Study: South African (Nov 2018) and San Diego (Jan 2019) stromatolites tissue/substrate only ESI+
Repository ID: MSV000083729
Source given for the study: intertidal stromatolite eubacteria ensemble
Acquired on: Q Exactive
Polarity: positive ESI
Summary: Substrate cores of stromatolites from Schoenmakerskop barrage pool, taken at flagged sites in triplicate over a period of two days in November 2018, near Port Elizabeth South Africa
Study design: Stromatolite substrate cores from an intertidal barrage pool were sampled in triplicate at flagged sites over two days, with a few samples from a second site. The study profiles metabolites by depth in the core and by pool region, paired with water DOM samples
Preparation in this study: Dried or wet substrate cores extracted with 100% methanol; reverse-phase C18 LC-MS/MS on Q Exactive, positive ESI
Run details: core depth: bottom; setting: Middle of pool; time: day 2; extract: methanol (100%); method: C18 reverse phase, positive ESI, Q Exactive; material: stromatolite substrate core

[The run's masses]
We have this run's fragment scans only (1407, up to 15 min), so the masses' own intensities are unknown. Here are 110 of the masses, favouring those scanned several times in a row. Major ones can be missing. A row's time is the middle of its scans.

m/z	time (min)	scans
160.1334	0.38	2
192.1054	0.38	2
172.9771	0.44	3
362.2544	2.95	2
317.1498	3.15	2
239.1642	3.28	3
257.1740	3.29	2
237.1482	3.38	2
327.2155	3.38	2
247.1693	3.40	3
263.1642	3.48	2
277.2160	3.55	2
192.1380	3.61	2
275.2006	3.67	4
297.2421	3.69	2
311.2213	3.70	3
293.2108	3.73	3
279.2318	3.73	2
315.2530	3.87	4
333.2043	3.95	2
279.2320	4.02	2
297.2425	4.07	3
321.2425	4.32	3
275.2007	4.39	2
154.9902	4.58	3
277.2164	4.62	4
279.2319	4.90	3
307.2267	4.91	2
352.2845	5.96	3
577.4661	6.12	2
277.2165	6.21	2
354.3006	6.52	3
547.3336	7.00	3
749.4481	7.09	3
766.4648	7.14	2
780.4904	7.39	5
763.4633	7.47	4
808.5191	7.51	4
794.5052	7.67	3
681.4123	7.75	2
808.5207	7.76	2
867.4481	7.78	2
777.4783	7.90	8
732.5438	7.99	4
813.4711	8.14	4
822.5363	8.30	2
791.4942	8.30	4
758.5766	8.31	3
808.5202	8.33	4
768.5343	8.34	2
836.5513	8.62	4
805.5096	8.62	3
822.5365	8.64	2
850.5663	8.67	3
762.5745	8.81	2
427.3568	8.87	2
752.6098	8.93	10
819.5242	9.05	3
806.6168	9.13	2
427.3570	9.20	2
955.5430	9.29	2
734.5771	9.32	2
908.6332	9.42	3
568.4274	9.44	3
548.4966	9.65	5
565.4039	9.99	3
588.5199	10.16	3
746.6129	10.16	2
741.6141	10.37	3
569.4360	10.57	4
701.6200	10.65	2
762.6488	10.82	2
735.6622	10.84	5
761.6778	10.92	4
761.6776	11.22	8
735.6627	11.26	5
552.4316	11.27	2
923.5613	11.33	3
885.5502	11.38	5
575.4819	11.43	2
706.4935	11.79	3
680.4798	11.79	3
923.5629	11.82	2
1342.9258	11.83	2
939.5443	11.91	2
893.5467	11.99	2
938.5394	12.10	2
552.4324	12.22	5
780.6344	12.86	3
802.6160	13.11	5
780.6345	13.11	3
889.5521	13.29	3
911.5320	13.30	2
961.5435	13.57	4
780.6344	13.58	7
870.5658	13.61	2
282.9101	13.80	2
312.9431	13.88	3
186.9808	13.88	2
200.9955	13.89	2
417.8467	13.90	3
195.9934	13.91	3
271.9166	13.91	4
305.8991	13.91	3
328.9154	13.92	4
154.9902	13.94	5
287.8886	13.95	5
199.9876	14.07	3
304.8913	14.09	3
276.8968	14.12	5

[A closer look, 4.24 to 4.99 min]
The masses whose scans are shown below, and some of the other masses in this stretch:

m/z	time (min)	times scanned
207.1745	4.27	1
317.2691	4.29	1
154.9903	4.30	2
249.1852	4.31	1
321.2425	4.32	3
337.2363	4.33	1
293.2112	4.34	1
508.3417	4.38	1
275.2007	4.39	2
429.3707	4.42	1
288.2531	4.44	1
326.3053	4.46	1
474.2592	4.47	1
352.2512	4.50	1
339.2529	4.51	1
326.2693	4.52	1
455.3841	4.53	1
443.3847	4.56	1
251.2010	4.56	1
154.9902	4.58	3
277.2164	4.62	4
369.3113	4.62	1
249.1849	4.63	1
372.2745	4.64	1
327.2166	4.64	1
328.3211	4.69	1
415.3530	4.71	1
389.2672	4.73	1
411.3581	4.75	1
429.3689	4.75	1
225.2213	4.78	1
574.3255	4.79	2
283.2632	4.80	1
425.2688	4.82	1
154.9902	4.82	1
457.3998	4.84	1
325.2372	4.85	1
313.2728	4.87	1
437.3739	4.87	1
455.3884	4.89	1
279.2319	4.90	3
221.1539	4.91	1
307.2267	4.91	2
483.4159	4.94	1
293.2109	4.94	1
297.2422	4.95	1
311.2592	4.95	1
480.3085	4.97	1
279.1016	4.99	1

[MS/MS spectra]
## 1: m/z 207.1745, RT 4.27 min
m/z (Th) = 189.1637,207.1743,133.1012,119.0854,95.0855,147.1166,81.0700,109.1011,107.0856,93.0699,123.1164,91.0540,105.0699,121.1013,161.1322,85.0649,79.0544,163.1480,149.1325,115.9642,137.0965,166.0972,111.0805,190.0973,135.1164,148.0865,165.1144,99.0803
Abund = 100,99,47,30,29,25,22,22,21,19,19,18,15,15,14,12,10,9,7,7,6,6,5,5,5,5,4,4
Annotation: Ion formula C14H23O+; adduct and structure open. Estimated probability 1.00.
Assigned peaks:
79.0544: C6H7+ (C8H16O lost)
81.0700: C6H9+ (C8H14O lost)
85.0649: C5H9O+ (C9H14 lost)
91.0540: C7H7+ (C7H16O lost)
93.0699: C7H9+ (C7H14O lost)
95.0855: C7H11+ (C7H12O lost)
99.0803: C6H11O+ (C8H12 lost)
105.0699: C8H9+ (C6H14O lost)
107.0856: C8H11+ (C6H12O lost)
109.1011: C8H13+ (C6H10O lost)
111.0805: C7H11O+ (C7H12 lost)
119.0854: C9H11+ (C5H12O lost)
121.1013: C9H13+ (C5H10O lost)
123.1164: C9H15+ (C5H8O lost)
133.1012: C10H13+ (C4H10O lost)
135.1164: C10H15+ (C4H8O lost)
137.0965: C9H13O+ (C5H10 lost)
147.1166: C11H15+ (C3H8O lost)
149.1325: C11H17+ (C3H6O lost)
161.1322: C12H17+ (C2H6O lost)
163.1480: C12H19+ (C2H4O lost)
189.1637: C14H21+ (H2O lost)
207.1743: C14H23O+ (precursor)

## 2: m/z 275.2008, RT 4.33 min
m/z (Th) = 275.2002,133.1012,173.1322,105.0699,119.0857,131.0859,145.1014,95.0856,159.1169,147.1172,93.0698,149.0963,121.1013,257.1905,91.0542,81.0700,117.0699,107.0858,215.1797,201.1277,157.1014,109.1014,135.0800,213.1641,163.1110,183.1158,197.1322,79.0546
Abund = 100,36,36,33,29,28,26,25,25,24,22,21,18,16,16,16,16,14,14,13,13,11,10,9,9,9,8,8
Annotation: Ion formula C18H27O2+; adduct and structure open. Estimated probability 1.00.
Assigned peaks:
79.0546: C6H7+ (C12H20O2 lost)
81.0700: C6H9+ (C12H18O2 lost)
91.0542: C7H7+ (C11H20O2 lost)
93.0698: C7H9+ (C11H18O2 lost)
95.0856: C7H11+ (C11H16O2 lost)
105.0699: C8H9+ (C10H18O2 lost)
107.0858: C8H11+ (C10H16O2 lost)
109.1014: C8H13+ (C10H14O2 lost)
117.0699: C9H9+ (C9H18O2 lost)
119.0857: C9H11+ (C9H16O2 lost)
121.1013: C9H13+ (C9H14O2 lost)
131.0859: C10H11+ (C8H16O2 lost)
133.1012: C10H13+ (C8H14O2 lost)
135.0800: C9H11O+ (C9H16O lost)
145.1014: C11H13+ (C7H14O2 lost)
147.1172: C11H15+ (C7H12O2 lost)
149.0963: C10H13O+ (C8H14O lost)
157.1014: C12H13+ (C6H14O2 lost)
159.1169: C12H15+ (C6H12O2 lost)
163.1110: C11H15O+ (C7H12O lost)
173.1322: C13H17+ (C5H10O2 lost)
197.1322: C15H17+
201.1277: C14H17O+ (C4H10O lost)
213.1641: C16H21+ (C2H6O2 lost)
215.1797: C16H23+ (C2H4O2 lost)
257.1905: C18H25O+ (H2O lost)
275.2002: C18H27O2+ (precursor)

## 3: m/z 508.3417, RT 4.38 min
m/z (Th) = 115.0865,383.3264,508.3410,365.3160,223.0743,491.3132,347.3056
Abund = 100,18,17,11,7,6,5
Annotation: C24H50N3O6S+; most likely C24H49N3O6S as [M+H]+. No structure assigned. Estimated probability 0.98.
Assigned peaks:
115.0865: C5H11N2O+
347.3056: C22H39N2O+
365.3160: C22H41N2O2+
383.3264: C22H43N2O3+ (C2H7NO3S lost)
491.3132: C24H47N2O6S+ (NH3 lost)
508.3410: C24H50N3O6S+ (precursor)

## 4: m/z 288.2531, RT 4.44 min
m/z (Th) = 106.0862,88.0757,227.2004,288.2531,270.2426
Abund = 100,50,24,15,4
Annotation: [M+H]+ of C16H33NO3: Lauryl diethanolamide, CCCCCCCCCCCC(=O)N(CCO)CCO, or an isomer much like it. Estimated probability 0.99. Class: Fatty Acyls.
Assigned peaks:
88.0757: C4H10NO+
106.0862: C4H12NO2+ (C12H22O lost)
227.2004: C14H27O2+ (C2H7NO lost)
270.2426: C16H32NO2+ (H2O lost)
288.2531: C16H34NO3+ (precursor)
Ranked candidates for C16H33NO3 [M+H]+:
Lauryl diethanolamide, CCCCCCCCCCCC(=O)N(CCO)CCO (0.16)
none of these (0.84)

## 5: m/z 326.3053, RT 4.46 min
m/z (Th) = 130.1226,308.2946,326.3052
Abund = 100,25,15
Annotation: Ion formula C20H40NO2+; adduct and structure open. Estimated probability 0.98.
Assigned peaks:
130.1226: C7H16NO+ (C13H24O lost)
308.2946: C20H38NO+ (H2O lost)
326.3052: C20H40NO2+ (precursor)

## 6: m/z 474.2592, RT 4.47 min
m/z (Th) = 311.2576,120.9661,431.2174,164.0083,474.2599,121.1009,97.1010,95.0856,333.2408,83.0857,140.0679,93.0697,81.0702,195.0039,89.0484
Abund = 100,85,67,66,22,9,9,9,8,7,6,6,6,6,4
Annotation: C21H42NNaO7P+; most likely C21H42NO7P as [M+Na]+. No structure assigned. Estimated probability 0.99.
Assigned peaks:
81.0702: C6H9+
83.0857: C6H11+
93.0697: C7H9+
95.0856: C7H11+
97.1010: C7H13+
121.1009: C9H13+
140.0679: C5H11NNaO2+
164.0083: C2H8NNaO4P+
311.2576: C19H35O3+ (C2H7NNaO4P lost)
333.2408: C19H34NaO3+ (C2H8NO4P lost)
431.2174: C19H37NaO7P+ (C2H5N lost)
474.2599: C21H42NNaO7P+ (precursor)

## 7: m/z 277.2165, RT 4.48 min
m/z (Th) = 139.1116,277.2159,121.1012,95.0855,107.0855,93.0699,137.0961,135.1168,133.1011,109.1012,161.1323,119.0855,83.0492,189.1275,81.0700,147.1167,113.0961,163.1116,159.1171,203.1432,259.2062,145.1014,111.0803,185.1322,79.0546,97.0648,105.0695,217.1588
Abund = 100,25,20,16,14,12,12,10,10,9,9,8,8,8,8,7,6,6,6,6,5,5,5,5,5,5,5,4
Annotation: Ion formula C18H29O2+; adduct and structure open. Estimated probability 1.00.
Assigned peaks:
79.0546: C6H7+ (C12H22O2 lost)
81.0700: C6H9+ (C12H20O2 lost)
83.0492: C5H7O+ (C13H22O lost)
93.0699: C7H9+ (C11H20O2 lost)
95.0855: C7H11+ (C11H18O2 lost)
97.0648: C6H9O+ (C12H20O lost)
105.0695: C8H9+ (C10H20O2 lost)
107.0855: C8H11+ (C10H18O2 lost)
109.1012: C8H13+ (C10H16O2 lost)
111.0803: C7H11O+ (C11H18O lost)
113.0961: C7H13O+ (C11H16O lost)
119.0855: C9H11+ (C9H18O2 lost)
121.1012: C9H13+ (C9H16O2 lost)
133.1011: C10H13+ (C8H16O2 lost)
135.1168: C10H15+ (C8H14O2 lost)
137.0961: C9H13O+ (C9H16O lost)
139.1116: C9H15O+ (C9H14O lost)
145.1014: C11H13+ (C7H16O2 lost)
147.1167: C11H15+ (C7H14O2 lost)
159.1171: C12H15+ (C6H14O2 lost)
161.1323: C12H17+ (C6H12O2 lost)
163.1116: C11H15O+ (C7H14O lost)
189.1275: C13H17O+ (C5H12O lost)
203.1432: C14H19O+ (C4H10O lost)
217.1588: C15H21O+ (C3H8O lost)
259.2062: C18H27O+ (H2O lost)
277.2159: C18H29O2+ (precursor)

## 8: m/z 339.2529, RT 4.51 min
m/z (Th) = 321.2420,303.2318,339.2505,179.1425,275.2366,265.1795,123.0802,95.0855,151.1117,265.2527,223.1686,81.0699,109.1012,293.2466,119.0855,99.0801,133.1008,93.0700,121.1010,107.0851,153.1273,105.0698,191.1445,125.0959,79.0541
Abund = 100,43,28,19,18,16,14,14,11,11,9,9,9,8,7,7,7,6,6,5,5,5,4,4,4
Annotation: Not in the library, but it fragments like FA 18:2;O offset by +42.0106 = +C2H2O. Formula C20H34O4, [M+H]+. Treat the relationship as a lead only.
Assigned peaks:
79.0541: C6H7+
81.0699: C6H9+
93.0700: C7H9+
95.0855: C7H11+
99.0801: C6H11O+
105.0698: C8H9+
107.0851: C8H11+
109.1012: C8H13+
119.0855: C9H11+
121.1010: C9H13+
123.0802: C8H11O+
125.0959: C8H13O+
133.1008: C10H13+
151.1117: C10H15O+ (C10H20O3 lost)
153.1273: C10H17O+ (C10H18O3 lost)
179.1425: C12H19O+ (C8H16O3 lost)
223.1686: C14H23O2+ (C6H12O2 lost)
265.1795: C16H25O3+ (C4H10O lost)
275.2366: C19H31O+ (CH2O2 + H2O lost)
293.2466: C19H33O2+ (CH2O2 lost)
303.2318: C20H31O2+ (2 H2O lost)
321.2420: C20H33O3+ (H2O lost)
339.2505: C20H35O4+ (precursor)

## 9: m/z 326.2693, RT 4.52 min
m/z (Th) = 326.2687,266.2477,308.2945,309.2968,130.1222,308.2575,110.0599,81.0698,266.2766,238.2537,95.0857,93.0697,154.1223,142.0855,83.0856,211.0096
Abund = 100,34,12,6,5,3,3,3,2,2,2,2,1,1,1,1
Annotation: Best ion formula, uncertain: C19H36NO3+. Estimated probability 0.80.
Assigned peaks:
81.0698: C6H9+
83.0856: C6H11+
93.0697: C7H9+
95.0857: C7H11+
110.0599: C6H8NO+
130.1222: C7H16NO+ (C12H20O2 lost)
142.0855: C7H12NO2+ (C12H24O lost)
154.1223: C9H16NO+ (C10H20O2 lost)
238.2537: C16H32N+ (C3H4O3 lost)
266.2477: C17H32NO+ (C2H4O2 lost)
308.2575: C19H34NO2+ (H2O lost)
326.2687: C19H36NO3+ (precursor)
Ranked candidates for C19H35NO3 [M+H]+:
CCCCCCCC(C)(O)CC=C(NC(C)=O)C(=O)CC(C)C (0.19)
CCCCCCCC(C)(O)C=CC(NC(C)=O)C(=O)CC(C)C (0.10)
methyl 9-(3-hexyl-4,5-dihydro-1,2-oxazol-4-yl)nonanoate, CCCCCCC1=NOCC1CCCCCCCCC(=O)OC (0.05)
none of these (0.66)

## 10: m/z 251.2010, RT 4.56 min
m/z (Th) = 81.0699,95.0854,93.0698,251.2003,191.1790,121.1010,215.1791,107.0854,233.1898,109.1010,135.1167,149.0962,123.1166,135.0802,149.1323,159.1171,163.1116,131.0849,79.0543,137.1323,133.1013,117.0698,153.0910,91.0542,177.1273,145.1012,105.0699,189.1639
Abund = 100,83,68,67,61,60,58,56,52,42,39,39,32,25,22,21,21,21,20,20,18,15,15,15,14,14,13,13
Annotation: [M+H]+ of C16H26O2, probably Sclareolide, CC1(C)CCCC2(C)C1CCC1(C)OC(=O)CC12. Estimated probability 0.74.
Assigned peaks:
79.0543: C6H7+ (C10H20O2 lost)
81.0699: C6H9+ (C10H18O2 lost)
91.0542: C7H7+ (C9H20O2 lost)
93.0698: C7H9+ (C9H18O2 lost)
95.0854: C7H11+ (C9H16O2 lost)
105.0699: C8H9+ (C8H18O2 lost)
107.0854: C8H11+ (C8H16O2 lost)
109.1010: C8H13+ (C8H14O2 lost)
117.0698: C9H9+
121.1010: C9H13+ (C7H14O2 lost)
123.1166: C9H15+ (C7H12O2 lost)
131.0849: C10H11+
133.1013: C10H13+ (C6H14O2 lost)
135.0802: C9H11O+ (C7H16O lost)
135.1167: C10H15+ (C6H12O2 lost)
137.1323: C10H17+ (C6H10O2 lost)
149.0962: C10H13O+ (C6H14O lost)
149.1323: C11H17+ (C5H10O2 lost)
153.0910: C9H13O2+ (C7H14 lost)
163.1116: C11H15O+ (C5H12O lost)
177.1273: C12H17O+ (C4H10O lost)
189.1639: C14H21+ (C2H6O2 lost)
191.1790: C14H23+ (C2H4O2 lost)
215.1791: C16H23+ (2 H2O lost)
233.1898: C16H25O+ (H2O lost)
251.2003: C16H27O2+ (precursor)
Ranked candidates for C16H26O2 [M+H]+:
Sclareolide, CC1(C)CCCC2(C)C1CCC1(C)OC(=O)CC12 (0.74)
none of these (0.26)

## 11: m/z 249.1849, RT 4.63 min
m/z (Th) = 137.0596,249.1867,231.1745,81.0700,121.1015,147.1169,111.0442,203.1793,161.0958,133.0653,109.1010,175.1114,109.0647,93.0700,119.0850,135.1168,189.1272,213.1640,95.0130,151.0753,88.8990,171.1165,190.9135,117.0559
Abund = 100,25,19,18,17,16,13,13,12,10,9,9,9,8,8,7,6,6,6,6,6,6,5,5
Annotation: Ion formula C16H25O2+; adduct and structure open. Estimated probability 0.99.
Assigned peaks:
81.0700: C6H9+ (C10H16O2 lost)
93.0700: C7H9+ (C9H16O2 lost)
95.0130: C5H3O2+ (C11H22 lost)
109.0647: C7H9O+ (C9H16O lost)
109.1010: C8H13+ (C8H12O2 lost)
111.0442: C6H7O2+ (C10H18 lost)
119.0850: C9H11+ (C7H14O2 lost)
121.1015: C9H13+ (C7H12O2 lost)
133.0653: C9H9O+ (C7H16O lost)
135.1168: C10H15+ (C6H10O2 lost)
137.0596: C8H9O2+ (C8H16 lost)
147.1169: C11H15+ (C5H10O2 lost)
151.0753: C9H11O2+ (C7H14 lost)
161.0958: C11H13O+ (C5H12O lost)
171.1165: C13H15+
175.1114: C12H15O+ (C4H10O lost)
189.1272: C13H17O+ (C3H8O lost)
203.1793: C15H23+ (CH2O2 lost)
213.1640: C16H21+ (2 H2O lost)
231.1745: C16H23O+ (H2O lost)
249.1867: C16H25O2+ (precursor)

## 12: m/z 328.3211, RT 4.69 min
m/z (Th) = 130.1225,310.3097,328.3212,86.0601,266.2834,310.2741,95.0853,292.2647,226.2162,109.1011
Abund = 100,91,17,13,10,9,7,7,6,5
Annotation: C20H42NO2+; most likely C20H41NO2 as [M+H]+. No structure assigned. Estimated probability 0.88.
Assigned peaks:
86.0601: C4H8NO+
95.0853: C7H11+
109.1011: C8H13+
130.1225: C7H16NO+ (C13H26O lost)
226.2162: C14H28NO+ (C6H14O lost)
266.2834: C18H36N+ (C2H6O2 lost)
310.3097: C20H40NO+ (H2O lost)
328.3212: C20H42NO2+ (precursor)

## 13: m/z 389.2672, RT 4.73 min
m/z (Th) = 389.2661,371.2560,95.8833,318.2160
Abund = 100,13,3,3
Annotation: Best ion formula, uncertain: C22H38NaO4+. Another ion of the same compound would help confirm this. Estimated probability 0.52.
Assigned peaks:
371.2560: C22H36NaO3+ (H2O lost)
389.2661: C22H38NaO4+ (precursor)

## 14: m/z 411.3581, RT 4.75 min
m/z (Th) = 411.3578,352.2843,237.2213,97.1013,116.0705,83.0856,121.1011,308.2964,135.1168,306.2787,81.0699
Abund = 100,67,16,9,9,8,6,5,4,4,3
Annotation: Best ion formula, uncertain: C24H47N2O3+. Estimated probability 0.82. Class: Carboxylic acids and derivatives.
Assigned peaks:
81.0699: C6H9+
83.0856: C6H11+
97.1013: C7H13+
116.0705: C5H10NO2+
121.1011: C9H13+
135.1168: C10H15+
237.2213: C16H29O+ (C8H18N2O2 lost)
306.2787: C20H36NO+ (C4H11NO2 lost)
352.2843: C21H38NO3+ (C3H9N lost)
411.3578: C24H47N2O3+ (precursor)

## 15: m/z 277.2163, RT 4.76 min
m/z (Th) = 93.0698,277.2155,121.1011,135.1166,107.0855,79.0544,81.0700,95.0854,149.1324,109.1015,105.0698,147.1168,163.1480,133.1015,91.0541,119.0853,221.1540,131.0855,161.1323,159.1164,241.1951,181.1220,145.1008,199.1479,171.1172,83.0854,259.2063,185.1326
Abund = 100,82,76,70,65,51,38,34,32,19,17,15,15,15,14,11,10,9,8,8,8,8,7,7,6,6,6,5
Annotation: Ion formula C18H29O2+; adduct and structure open. Estimated probability 1.00.
Assigned peaks:
79.0544: C6H7+ (C12H22O2 lost)
81.0700: C6H9+ (C12H20O2 lost)
83.0854: C6H11+ (C12H18O2 lost)
91.0541: C7H7+ (C11H22O2 lost)
93.0698: C7H9+ (C11H20O2 lost)
95.0854: C7H11+ (C11H18O2 lost)
105.0698: C8H9+ (C10H20O2 lost)
107.0855: C8H11+ (C10H18O2 lost)
109.1015: C8H13+ (C10H16O2 lost)
119.0853: C9H11+ (C9H18O2 lost)
121.1011: C9H13+ (C9H16O2 lost)
131.0855: C10H11+ (C8H18O2 lost)
133.1015: C10H13+ (C8H16O2 lost)
135.1166: C10H15+ (C8H14O2 lost)
145.1008: C11H13+ (C7H16O2 lost)
147.1168: C11H15+ (C7H14O2 lost)
149.1324: C11H17+ (C7H12O2 lost)
159.1164: C12H15+ (C6H14O2 lost)
161.1323: C12H17+ (C6H12O2 lost)
163.1480: C12H19+ (C6H10O2 lost)
181.1220: C11H17O2+ (C7H12 lost)
199.1479: C15H19+
221.1540: C14H21O2+ (C4H8 lost)
241.1951: C18H25+ (2 H2O lost)
259.2063: C18H27O+ (H2O lost)
277.2155: C18H29O2+ (precursor)

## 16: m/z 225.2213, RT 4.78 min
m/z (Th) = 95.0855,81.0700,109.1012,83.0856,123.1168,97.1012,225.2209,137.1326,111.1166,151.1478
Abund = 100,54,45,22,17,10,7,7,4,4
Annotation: Ion formula C15H29O+; adduct and structure open. Estimated probability 1.00.
Assigned peaks:
81.0700: C6H9+ (C9H20O lost)
83.0856: C6H11+ (C9H18O lost)
95.0855: C7H11+ (C8H18O lost)
97.1012: C7H13+ (C8H16O lost)
109.1012: C8H13+ (C7H16O lost)
111.1166: C8H15+ (C7H14O lost)
123.1168: C9H15+ (C6H14O lost)
137.1326: C10H17+ (C5H12O lost)
151.1478: C11H19+ (C4H10O lost)
225.2209: C15H29O+ (precursor)

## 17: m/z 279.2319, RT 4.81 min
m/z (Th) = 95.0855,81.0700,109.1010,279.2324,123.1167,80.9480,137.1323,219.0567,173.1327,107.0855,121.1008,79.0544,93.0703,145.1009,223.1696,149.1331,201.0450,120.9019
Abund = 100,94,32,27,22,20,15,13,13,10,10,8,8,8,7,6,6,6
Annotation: Ion formula C18H31O2+; adduct and structure open. Estimated probability 1.00.
Assigned peaks:
79.0544: C6H7+
81.0700: C6H9+ (C12H22O2 lost)
93.0703: C7H9+ (C11H22O2 lost)
95.0855: C7H11+ (C11H20O2 lost)
107.0855: C8H11+ (C10H20O2 lost)
109.1010: C8H13+ (C10H18O2 lost)
121.1008: C9H13+ (C9H18O2 lost)
123.1167: C9H15+ (C9H16O2 lost)
137.1323: C10H17+ (C8H14O2 lost)
145.1009: C11H13+
149.1331: C11H17+ (C7H14O2 lost)
223.1696: C14H23O2+ (C4H8 lost)
279.2324: C18H31O2+ (precursor)

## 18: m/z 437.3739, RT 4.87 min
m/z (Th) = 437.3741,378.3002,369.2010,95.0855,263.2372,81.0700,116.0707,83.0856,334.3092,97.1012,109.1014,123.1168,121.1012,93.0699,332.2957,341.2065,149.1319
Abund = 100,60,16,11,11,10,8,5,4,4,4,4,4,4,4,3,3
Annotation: Ion formula C26H49N2O3+; adduct and structure open. Estimated probability 0.94.
Assigned peaks:
81.0700: C6H9+
83.0856: C6H11+
93.0699: C7H9+
95.0855: C7H11+
97.1012: C7H13+
109.1014: C8H13+
116.0707: C5H10NO2+
121.1012: C9H13+
123.1168: C9H15+
149.1319: C11H17+
263.2372: C18H31O+ (C8H18N2O2 lost)
332.2957: C22H38NO+ (C4H11NO2 lost)
334.3092: C22H40NO+ (C4H9NO2 lost)
378.3002: C23H40NO3+ (C3H9N lost)
437.3741: C26H49N2O3+ (precursor)

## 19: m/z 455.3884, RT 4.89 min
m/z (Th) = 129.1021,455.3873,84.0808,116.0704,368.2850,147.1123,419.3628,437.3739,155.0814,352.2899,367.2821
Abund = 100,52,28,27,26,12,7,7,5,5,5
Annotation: By mass alone: 155.0814 C7H11N2O2+, 147.1123 C6H15N2O2+, 129.1021 C6H13N2O+, 116.0704 C5H10NO2+, 84.0808 C5H10N+. Formula: undetermined. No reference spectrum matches.

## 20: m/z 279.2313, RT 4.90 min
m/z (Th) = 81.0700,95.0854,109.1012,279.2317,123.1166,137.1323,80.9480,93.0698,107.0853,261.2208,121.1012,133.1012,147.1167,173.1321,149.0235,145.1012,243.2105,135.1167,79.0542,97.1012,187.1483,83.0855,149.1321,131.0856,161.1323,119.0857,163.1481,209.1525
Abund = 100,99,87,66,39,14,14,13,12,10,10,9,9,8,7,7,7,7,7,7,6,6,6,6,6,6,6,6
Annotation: [M+H]+ of FA 18:3, C18H30O2; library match, given at the level the spectrum supports.
Assigned peaks:
79.0542: C6H7+
81.0700: C6H9+ (C12H22O2 lost)
83.0855: C6H11+ (C12H20O2 lost)
93.0698: C7H9+ (C11H22O2 lost)
95.0854: C7H11+ (C11H20O2 lost)
97.1012: C7H13+ (C11H18O2 lost)
107.0853: C8H11+ (C10H20O2 lost)
109.1012: C8H13+ (C10H18O2 lost)
119.0857: C9H11+ (C9H20O2 lost)
121.1012: C9H13+ (C9H18O2 lost)
123.1166: C9H15+ (C9H16O2 lost)
131.0856: C10H11+
133.1012: C10H13+ (C8H18O2 lost)
135.1167: C10H15+ (C8H16O2 lost)
137.1323: C10H17+ (C8H14O2 lost)
145.1012: C11H13+
147.1167: C11H15+ (C7H16O2 lost)
149.1321: C11H17+ (C7H14O2 lost)
161.1323: C12H17+ (C6H14O2 lost)
163.1481: C12H19+ (C6H12O2 lost)
243.2105: C18H27+ (2 H2O lost)
261.2208: C18H29O+ (H2O lost)
279.2317: C18H31O2+ (precursor)

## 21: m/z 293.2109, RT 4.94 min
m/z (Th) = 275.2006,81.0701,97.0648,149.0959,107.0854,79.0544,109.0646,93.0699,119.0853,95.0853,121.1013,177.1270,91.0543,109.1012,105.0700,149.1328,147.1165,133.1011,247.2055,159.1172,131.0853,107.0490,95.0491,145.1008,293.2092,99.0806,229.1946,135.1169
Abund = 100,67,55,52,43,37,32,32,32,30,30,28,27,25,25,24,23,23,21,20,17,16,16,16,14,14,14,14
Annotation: Ion formula C18H29O3+; adduct and structure open. Estimated probability 1.00.
Assigned peaks:
79.0544: C6H7+
81.0701: C6H9+
91.0543: C7H7+
93.0699: C7H9+
95.0491: C6H7O+ (C12H22O2 lost)
95.0853: C7H11+ (C11H18O3 lost)
97.0648: C6H9O+ (C12H20O2 lost)
99.0806: C6H11O+ (C12H18O2 lost)
105.0700: C8H9+ (C10H20O3 lost)
107.0490: C7H7O+ (C11H22O2 lost)
107.0854: C8H11+ (C10H18O3 lost)
109.0646: C7H9O+ (C11H20O2 lost)
109.1012: C8H13+ (C10H16O3 lost)
119.0853: C9H11+ (C9H18O3 lost)
121.1013: C9H13+ (C9H16O3 lost)
131.0853: C10H11+ (C8H18O3 lost)
133.1011: C10H13+ (C8H16O3 lost)
135.1169: C10H15+ (C8H14O3 lost)
145.1008: C11H13+ (C7H16O3 lost)
147.1165: C11H15+ (C7H14O3 lost)
149.0959: C10H13O+ (C8H16O2 lost)
149.1328: C11H17+ (C7H12O3 lost)
159.1172: C12H15+ (C6H14O3 lost)
177.1270: C12H17O+ (C6H12O2 lost)
229.1946: C17H25+ (CH2O2 + H2O lost)
247.2055: C17H27O+ (CH2O2 lost)
275.2006: C18H27O2+ (H2O lost)
293.2092: C18H29O3+ (precursor)

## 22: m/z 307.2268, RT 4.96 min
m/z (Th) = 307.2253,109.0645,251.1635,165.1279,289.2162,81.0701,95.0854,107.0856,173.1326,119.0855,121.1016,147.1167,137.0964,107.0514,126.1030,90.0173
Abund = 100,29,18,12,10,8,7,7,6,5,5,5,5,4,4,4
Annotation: Ion formula C19H31O3+; adduct and structure open. Estimated probability 1.00.
Assigned peaks:
81.0701: C6H9+
95.0854: C7H11+
107.0856: C8H11+
109.0645: C7H9O+ (C12H22O2 lost)
119.0855: C9H11+ (C10H20O3 lost)
121.1016: C9H13+ (C10H18O3 lost)
137.0964: C9H13O+ (C10H18O2 lost)
147.1167: C11H15+ (C8H16O3 lost)
165.1279: C11H17O+ (C8H14O2 lost)
173.1326: C13H17+ (C6H14O3 lost)
251.1635: C15H23O3+ (C4H8 lost)
289.2162: C19H29O2+ (H2O lost)
307.2253: C19H31O3+ (precursor)

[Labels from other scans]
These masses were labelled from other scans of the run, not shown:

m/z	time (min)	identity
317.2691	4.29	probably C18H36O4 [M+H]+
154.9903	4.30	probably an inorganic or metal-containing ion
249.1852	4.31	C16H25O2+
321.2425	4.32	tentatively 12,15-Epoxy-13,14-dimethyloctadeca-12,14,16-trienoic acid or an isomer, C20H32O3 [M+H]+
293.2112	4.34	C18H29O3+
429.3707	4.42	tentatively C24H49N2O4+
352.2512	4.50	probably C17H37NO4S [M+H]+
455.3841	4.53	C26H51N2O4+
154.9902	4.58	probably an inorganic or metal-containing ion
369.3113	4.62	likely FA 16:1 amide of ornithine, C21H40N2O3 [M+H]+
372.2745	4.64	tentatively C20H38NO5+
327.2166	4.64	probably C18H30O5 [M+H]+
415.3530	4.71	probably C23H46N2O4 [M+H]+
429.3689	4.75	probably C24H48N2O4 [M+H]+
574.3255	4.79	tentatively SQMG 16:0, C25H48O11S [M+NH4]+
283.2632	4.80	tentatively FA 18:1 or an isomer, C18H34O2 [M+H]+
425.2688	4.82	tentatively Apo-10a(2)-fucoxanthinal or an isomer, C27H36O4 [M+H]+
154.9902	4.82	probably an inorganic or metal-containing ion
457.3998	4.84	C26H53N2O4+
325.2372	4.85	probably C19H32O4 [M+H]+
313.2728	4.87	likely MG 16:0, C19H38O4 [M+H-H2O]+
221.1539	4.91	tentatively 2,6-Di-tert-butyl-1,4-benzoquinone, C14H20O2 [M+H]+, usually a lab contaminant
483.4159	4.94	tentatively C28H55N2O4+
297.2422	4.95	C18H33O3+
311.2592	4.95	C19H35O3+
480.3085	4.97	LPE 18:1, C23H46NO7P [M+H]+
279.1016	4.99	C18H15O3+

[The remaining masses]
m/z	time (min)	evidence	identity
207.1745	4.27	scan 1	C14H23O+
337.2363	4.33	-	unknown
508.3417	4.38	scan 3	probably C24H49N3O6S [M+H]+
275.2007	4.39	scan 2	C18H27O2+
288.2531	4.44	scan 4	Lauryl diethanolamide or an isomer, C16H33NO3 [M+H]+, usually a lab contaminant
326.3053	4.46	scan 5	C20H40NO2+
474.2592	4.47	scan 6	probably C21H42NO7P [M+Na]+
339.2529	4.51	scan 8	probably C20H34O4 [M+H]+
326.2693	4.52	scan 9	tentatively C19H36NO3+
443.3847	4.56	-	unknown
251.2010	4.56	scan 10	likely Sclareolide, C16H26O2 [M+H]+
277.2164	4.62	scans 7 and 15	C18H29O2+
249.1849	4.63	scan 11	C16H25O2+
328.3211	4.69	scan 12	probably C20H41NO2 [M+H]+
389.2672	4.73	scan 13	tentatively C22H38NaO4+
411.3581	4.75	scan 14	tentatively C24H47N2O3+
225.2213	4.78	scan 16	C15H29O+
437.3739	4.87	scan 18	C26H49N2O3+
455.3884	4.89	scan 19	unknown
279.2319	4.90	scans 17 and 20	putatively FA 18:3, C18H30O2 [M+H]+
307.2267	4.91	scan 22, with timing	probably [M+H-H2O]+ of the molecule that gives 325.2372 (C19H32O4)
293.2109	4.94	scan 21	C18H29O3+

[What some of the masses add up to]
- At 4.85 min, 2 masses probably come from one molecule, C19H32O4: 325.2372 [M+H]+ and 307.2267 [M+H-H2O]+.